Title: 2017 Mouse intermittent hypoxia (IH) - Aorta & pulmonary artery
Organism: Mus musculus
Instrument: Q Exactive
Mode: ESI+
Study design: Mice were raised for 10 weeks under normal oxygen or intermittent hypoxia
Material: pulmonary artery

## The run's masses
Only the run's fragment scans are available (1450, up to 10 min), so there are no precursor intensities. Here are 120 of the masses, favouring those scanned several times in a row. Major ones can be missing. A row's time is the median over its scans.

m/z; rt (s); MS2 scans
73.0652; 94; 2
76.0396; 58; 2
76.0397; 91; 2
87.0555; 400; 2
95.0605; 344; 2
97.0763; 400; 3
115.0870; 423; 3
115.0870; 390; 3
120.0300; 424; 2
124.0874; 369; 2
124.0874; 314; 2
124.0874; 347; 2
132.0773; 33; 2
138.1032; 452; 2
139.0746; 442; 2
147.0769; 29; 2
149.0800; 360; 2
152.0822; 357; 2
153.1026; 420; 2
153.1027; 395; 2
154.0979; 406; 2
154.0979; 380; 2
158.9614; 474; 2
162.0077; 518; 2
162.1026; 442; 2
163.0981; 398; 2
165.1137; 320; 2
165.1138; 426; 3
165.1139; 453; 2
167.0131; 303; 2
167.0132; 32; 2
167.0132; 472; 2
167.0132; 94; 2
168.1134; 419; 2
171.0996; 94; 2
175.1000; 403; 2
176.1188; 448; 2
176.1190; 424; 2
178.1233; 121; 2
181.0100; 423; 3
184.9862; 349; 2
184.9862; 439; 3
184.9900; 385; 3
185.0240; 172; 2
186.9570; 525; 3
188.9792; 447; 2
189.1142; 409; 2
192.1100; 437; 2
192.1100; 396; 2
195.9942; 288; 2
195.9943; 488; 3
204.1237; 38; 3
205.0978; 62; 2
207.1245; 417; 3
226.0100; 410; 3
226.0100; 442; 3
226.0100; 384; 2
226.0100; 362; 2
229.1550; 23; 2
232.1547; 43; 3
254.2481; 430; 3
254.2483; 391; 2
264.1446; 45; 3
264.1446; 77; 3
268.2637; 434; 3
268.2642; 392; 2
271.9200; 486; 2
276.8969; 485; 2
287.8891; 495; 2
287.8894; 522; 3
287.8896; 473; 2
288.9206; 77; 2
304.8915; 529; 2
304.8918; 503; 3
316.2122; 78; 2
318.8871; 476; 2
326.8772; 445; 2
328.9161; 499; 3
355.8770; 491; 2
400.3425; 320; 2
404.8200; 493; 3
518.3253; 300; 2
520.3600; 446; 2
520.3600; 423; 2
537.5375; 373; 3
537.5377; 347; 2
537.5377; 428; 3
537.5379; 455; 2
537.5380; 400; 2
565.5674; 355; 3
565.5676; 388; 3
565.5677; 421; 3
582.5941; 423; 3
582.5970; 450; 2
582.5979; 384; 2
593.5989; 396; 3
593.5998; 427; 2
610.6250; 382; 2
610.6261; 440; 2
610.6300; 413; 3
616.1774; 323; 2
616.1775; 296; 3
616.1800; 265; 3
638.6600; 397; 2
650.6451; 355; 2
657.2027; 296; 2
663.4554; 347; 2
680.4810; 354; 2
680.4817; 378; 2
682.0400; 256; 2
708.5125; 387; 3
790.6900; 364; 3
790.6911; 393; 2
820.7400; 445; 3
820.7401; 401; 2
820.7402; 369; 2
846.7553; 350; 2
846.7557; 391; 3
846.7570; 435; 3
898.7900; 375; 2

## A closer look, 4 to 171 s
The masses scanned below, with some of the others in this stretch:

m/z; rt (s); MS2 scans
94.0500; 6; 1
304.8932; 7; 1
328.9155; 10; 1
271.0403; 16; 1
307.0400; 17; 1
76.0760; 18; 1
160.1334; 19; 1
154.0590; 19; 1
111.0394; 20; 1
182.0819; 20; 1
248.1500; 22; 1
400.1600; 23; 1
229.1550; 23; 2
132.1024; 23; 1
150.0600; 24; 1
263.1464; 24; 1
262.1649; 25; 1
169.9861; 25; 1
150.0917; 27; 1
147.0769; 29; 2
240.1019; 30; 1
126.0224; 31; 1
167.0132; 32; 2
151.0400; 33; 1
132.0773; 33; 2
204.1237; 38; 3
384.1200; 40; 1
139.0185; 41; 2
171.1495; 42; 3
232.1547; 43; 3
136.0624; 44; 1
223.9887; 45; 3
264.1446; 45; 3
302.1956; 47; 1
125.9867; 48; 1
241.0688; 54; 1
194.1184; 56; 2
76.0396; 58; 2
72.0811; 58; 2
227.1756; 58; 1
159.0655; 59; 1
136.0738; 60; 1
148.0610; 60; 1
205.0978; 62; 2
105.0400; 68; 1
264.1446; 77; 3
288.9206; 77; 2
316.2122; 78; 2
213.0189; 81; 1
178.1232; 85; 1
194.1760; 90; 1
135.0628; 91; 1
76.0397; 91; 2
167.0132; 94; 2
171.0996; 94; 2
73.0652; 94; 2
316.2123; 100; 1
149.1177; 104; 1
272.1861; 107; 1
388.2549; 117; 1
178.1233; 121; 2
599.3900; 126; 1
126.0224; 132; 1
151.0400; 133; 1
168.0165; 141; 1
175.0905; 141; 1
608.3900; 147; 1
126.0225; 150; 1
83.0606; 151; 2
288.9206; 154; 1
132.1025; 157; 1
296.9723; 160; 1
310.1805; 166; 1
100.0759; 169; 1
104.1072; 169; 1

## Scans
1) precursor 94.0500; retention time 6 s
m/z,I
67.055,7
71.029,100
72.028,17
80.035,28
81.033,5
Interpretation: Not annotated.

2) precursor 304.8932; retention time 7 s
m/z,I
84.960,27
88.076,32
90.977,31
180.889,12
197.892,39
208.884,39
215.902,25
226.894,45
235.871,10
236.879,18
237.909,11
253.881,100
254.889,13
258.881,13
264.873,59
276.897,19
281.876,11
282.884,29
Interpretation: Likely inorganic or metal-containing ion.

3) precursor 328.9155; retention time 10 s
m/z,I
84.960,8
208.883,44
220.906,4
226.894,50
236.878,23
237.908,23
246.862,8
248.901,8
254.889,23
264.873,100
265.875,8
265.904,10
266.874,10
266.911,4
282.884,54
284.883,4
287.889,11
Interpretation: Likely inorganic or metal-containing ion.

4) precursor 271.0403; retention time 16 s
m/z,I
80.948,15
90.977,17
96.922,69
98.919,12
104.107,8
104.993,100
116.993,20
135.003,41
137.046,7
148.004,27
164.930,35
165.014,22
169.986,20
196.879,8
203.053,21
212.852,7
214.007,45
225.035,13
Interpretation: Losses from the precursor: CH2O2 to 225.035, C6H12O6 to 90.977.

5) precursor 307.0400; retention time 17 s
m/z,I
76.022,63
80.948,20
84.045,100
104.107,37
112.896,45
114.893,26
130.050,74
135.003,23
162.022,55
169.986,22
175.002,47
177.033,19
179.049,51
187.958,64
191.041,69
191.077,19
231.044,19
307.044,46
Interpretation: Fragments with one fitting formula: 104.107 C5H14NO+, 84.045 C4H6NO+. Commonly read as 104.107 (choline), 84.045 (glutamate or glutamine fragment), though other structures fit.

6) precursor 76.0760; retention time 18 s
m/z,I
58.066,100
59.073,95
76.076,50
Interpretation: Losses from the precursor: H2O to 58.066. Likely Trimethylamine N-oxide, C[N+](C)(C)[O-] (C3H9NO, [M+H]+). Likely class: Organonitrogen compounds.
Ranked candidates for C3H9NO [M+H]+: Trimethylamine N-oxide, C[N+](C)(C)[O-] (79%) | other (21%)

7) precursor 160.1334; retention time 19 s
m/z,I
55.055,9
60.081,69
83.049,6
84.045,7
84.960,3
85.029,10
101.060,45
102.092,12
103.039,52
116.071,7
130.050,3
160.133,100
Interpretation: Losses from the precursor: C3H9N to 101.060. [M]+ of C8H18NO2; best candidate, uncertain: (2-hydroxy-4-oxopentyl)-trimethylazanium, CC(=O)CC(O)C[N+](C)(C)C. Likely class: Organonitrogen compounds.
Ranked candidates: (2-hydroxy-4-oxopentyl)-trimethylazanium, CC(=O)CC(O)C[N+](C)(C)C as [M]+ (57%) | 4-aminovaleric acid betaine, CC(CCC(=O)[O-])[N+](C)(C)C as [M+H]+ (4%) | other (39%)

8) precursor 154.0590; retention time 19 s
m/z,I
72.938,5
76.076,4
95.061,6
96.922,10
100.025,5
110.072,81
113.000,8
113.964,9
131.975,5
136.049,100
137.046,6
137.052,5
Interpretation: Losses from the precursor: H2O to 136.049. Likely Creatine, CN(CC(=O)O)C(=N)N (C4H9N3O2, [M+Na]+). Likely class: Carboxylic acids and derivatives. This ion alone may not settle the call.

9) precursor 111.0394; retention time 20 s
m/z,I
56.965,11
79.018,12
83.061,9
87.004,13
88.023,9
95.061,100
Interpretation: Unassigned.

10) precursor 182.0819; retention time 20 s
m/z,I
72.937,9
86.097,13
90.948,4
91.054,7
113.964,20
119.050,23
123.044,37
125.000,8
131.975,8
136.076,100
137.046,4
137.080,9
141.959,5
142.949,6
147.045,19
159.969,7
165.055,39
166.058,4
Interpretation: Losses from the precursor: NH3 to 165.055, H2O + NH3 to 147.045, CH2O2 to 136.076. Likely Tyrosine, NC(Cc1ccc(O)cc1)C(=O)O (C9H11NO3, [M+H]+). Likely class: Carboxylic acids and derivatives.
Ranked candidates for C9H11NO3 [M+H]+: Tyrosine, NC(Cc1ccc(O)cc1)C(=O)O (89%) | other (11%)

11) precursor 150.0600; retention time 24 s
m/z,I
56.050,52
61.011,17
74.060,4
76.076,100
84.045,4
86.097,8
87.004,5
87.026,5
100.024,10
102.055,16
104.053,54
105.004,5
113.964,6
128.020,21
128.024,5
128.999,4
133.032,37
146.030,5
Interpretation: Fragments with one fitting formula: 102.055 C4H8NO2+, 86.097 C5H12N+, 76.076 C3H10NO+, 56.050 C3H6N+.

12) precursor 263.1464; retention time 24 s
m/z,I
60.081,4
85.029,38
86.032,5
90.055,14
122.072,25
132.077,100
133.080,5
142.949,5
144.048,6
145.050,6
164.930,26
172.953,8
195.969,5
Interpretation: Elutes with scan 8, and the two masses fit one molecule, C4H9N3O2, as [M+Na]+ there and [2M+H]+ here. [2M+H]+ of C4H9N3O2; best candidate, uncertain: Creatine, CN(CC(=O)O)C(=N)N. This ion alone may not settle the call.

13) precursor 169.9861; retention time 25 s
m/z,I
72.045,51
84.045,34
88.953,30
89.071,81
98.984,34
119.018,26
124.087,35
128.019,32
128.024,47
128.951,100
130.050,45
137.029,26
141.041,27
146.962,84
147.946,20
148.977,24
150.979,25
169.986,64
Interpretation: No annotation.

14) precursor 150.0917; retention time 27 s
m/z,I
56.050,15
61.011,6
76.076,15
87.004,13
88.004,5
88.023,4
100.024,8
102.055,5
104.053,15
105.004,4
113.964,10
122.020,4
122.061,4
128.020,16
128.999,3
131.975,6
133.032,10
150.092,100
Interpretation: Losses from the precursor: C2H4 to 122.061. Assigned ions: 122.061 C7H8NO+, 56.050 C3H6N+. Best ion formula, uncertain: C9H12NO+.

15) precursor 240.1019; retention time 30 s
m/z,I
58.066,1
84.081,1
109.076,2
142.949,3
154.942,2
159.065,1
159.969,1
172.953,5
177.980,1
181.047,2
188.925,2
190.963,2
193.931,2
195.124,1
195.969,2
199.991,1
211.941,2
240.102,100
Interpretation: Fragments with one fitting formula: 109.076 C6H9N2+, 84.081 C5H10N+, 58.066 C3H8N+. Commonly read as 84.081 (lysine or pipecolate immonium), though other structures fit.

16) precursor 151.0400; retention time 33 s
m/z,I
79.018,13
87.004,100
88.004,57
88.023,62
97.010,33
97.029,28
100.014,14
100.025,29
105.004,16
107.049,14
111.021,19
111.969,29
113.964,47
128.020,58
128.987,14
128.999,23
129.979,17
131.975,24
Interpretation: Losses from the precursor: CO2 to 107.049. Fragments with one fitting formula: 107.049 C7H7O+, 97.029 C5H5O2+, 79.018 C5H3O+.

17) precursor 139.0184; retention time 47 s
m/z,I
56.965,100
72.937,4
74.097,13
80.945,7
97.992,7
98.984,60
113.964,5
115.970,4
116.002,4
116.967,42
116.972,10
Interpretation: Probably not a sample metabolite as such: calcium adduct ion, CaC4H7N2O+.

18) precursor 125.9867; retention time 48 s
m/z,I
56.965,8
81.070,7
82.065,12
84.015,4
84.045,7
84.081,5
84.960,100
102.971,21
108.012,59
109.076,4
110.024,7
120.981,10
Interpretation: No confident match or formula.

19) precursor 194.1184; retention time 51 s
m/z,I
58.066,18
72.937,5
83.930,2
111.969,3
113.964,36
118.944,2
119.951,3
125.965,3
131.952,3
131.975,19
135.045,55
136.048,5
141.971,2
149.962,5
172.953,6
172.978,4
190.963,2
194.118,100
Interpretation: Losses from the precursor: C3H9N to 135.045. Likely formula C11H15NO2 ([M+H]+, ion C11H16NO2+).

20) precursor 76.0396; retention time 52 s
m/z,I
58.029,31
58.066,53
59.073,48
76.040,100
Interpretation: Losses from the precursor: H2O to 58.029. Best ion formula, uncertain: C2H6NO2+.

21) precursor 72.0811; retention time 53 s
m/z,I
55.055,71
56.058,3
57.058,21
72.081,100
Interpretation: Losses from the precursor: NH3 to 55.055. Composition C4H10N+; not identified further.

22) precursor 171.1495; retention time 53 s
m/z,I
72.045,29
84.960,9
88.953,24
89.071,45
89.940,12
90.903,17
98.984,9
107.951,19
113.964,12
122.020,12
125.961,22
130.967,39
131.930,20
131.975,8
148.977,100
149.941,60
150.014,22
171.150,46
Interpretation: Best ion formula, uncertain: C9H19N2O+. Some main peaks are unassigned, so the spectrum may be mixed.

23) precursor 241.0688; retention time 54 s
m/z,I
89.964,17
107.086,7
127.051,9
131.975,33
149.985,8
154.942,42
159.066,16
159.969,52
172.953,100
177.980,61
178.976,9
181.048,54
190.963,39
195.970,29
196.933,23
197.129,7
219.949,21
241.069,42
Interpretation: Losses from the precursor: C2H4O2 to 181.048. Fragments: 181.048 C7H10NaO4+, 159.066 C7H11O4+. Composition C9H14NaO6+; not identified further. Some main peaks are unassigned, so the spectrum may be mixed.

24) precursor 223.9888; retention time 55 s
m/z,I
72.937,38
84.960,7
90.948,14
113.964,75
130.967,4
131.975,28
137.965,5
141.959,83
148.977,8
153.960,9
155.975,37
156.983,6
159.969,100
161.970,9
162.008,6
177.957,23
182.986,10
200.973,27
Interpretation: Likely inorganic or metal-containing ion.

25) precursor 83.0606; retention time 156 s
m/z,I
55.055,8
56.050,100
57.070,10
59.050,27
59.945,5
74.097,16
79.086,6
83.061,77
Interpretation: Losses from the precursor: HCN to 56.050. [M+H]+ of C4H6N2; best candidate, uncertain: Fomepizole, Cc1cn[nH]c1. Likely class: Azoles.
Ranked candidates for C4H6N2 [M+H]+: Fomepizole, Cc1cn[nH]c1 (63%) | 4-methylimidazole, Cc1cnc[nH]1 (6%) | other (31%)

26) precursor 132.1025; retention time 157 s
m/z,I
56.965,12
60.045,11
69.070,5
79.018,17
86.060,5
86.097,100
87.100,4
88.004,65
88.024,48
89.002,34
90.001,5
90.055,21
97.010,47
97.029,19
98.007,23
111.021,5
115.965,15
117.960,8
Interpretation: Losses from the precursor: C3H6 to 90.055, CH2O2 to 86.097. Fragment formulas: 90.055 C3H8NO2+, 86.097 C5H12N+. Likely formula C6H13NO2 ([M+H]+, ion C6H14NO2+). Some main peaks are unassigned, so the spectrum may be mixed.

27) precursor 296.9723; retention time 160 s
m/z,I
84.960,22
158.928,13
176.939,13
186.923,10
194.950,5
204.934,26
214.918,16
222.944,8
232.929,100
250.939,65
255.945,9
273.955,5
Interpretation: Likely inorganic or metal-containing ion.

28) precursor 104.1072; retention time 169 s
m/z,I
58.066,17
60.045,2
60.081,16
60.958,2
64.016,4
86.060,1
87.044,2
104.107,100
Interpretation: Losses from the precursor: C2H6O to 58.066. Assigned ions: 60.081 C3H10N+, 60.045 C2H6NO+, 58.066 C3H8N+. [M]+ of C5H14NO; a weak lead is Choline, C[N+](C)(C)CCO or something close to it. Likely class: Organonitrogen compounds.
Ranked candidates for C5H14NO [M]+: Choline, C[N+](C)(C)CCO (47%) | other (53%)

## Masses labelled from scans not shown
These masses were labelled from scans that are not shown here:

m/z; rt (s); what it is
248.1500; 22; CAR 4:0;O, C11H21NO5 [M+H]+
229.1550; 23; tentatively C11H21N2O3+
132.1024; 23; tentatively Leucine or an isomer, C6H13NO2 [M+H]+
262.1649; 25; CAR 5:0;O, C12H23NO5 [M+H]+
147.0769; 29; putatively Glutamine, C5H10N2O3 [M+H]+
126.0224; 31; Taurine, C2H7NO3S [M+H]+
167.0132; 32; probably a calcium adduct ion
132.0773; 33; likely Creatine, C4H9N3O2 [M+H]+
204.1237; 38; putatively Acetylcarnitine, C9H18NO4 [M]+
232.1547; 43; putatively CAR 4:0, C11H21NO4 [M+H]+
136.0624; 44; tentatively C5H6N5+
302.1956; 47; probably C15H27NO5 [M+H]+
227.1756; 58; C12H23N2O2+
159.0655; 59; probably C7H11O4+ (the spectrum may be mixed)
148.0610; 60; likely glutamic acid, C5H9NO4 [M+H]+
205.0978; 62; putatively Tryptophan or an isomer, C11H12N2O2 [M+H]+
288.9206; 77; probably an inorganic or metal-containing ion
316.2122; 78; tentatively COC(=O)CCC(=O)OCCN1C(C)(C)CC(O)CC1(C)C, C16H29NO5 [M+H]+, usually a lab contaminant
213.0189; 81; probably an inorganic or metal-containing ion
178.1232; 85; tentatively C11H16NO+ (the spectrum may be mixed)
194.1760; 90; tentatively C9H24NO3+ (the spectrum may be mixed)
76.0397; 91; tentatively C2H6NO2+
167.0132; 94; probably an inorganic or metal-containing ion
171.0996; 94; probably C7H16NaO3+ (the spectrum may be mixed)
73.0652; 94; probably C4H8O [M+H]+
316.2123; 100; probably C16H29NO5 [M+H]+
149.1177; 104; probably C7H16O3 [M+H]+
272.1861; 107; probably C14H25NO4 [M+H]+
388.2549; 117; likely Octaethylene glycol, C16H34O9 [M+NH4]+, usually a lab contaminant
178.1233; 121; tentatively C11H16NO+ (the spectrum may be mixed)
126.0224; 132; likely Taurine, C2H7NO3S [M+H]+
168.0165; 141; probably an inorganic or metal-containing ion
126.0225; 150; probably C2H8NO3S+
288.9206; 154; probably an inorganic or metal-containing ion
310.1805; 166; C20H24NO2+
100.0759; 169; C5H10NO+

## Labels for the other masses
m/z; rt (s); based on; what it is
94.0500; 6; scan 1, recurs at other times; unknown (perhaps background, or a peak's tail)
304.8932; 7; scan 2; probably an inorganic or metal-containing ion
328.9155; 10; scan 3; probably an inorganic or metal-containing ion
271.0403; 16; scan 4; unknown
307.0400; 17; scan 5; unknown
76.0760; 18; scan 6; likely Trimethylamine N-oxide, C3H9NO [M+H]+
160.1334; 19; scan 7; tentatively (2-hydroxy-4-oxopentyl)-trimethylazanium, C8H18NO2 [M]+
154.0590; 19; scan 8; likely Creatine, C4H9N3O2 [M+Na]+
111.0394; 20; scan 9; unknown
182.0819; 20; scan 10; likely Tyrosine, C9H11NO3 [M+H]+
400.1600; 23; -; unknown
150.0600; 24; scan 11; unknown
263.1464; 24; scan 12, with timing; probably [2M+H]+ of the molecule that gives 154.0590 (likely Creatine)
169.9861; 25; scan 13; unknown
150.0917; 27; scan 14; tentatively C9H12NO+
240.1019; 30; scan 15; unknown
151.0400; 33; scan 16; unknown
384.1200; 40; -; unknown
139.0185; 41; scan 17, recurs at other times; probably a calcium adduct ion (perhaps background, or a peak's tail)
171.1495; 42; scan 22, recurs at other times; tentatively C9H19N2O+ (the spectrum may be mixed) (perhaps background, or a peak's tail)
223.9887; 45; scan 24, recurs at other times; probably an inorganic or metal-containing ion (perhaps background, or a peak's tail)
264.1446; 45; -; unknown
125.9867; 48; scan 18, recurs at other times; unknown (perhaps background, or a peak's tail)
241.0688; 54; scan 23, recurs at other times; probably C9H14NaO6+ (the spectrum may be mixed) (perhaps background, or a peak's tail)
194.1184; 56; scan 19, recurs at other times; probably C11H15NO2 [M+H]+ (perhaps background, or a peak's tail)
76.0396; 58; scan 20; tentatively C2H6NO2+
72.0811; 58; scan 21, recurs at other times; C4H10N+ (perhaps background, or a peak's tail)
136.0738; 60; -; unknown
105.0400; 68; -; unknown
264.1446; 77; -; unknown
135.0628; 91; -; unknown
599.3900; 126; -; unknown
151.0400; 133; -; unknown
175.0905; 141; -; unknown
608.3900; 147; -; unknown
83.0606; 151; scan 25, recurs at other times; tentatively Fomepizole, C4H6N2 [M+H]+ (perhaps background, or a peak's tail)
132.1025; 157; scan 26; probably C6H13NO2 [M+H]+ (the spectrum may be mixed)
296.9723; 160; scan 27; probably an inorganic or metal-containing ion
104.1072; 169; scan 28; tentatively Choline or an isomer, C5H14NO [M]+

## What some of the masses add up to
- At 19 s, 2 masses probably come from one molecule, likely Creatine (C4H9N3O2): 154.0590 [M+Na]+ and 263.1464 [2M+H]+.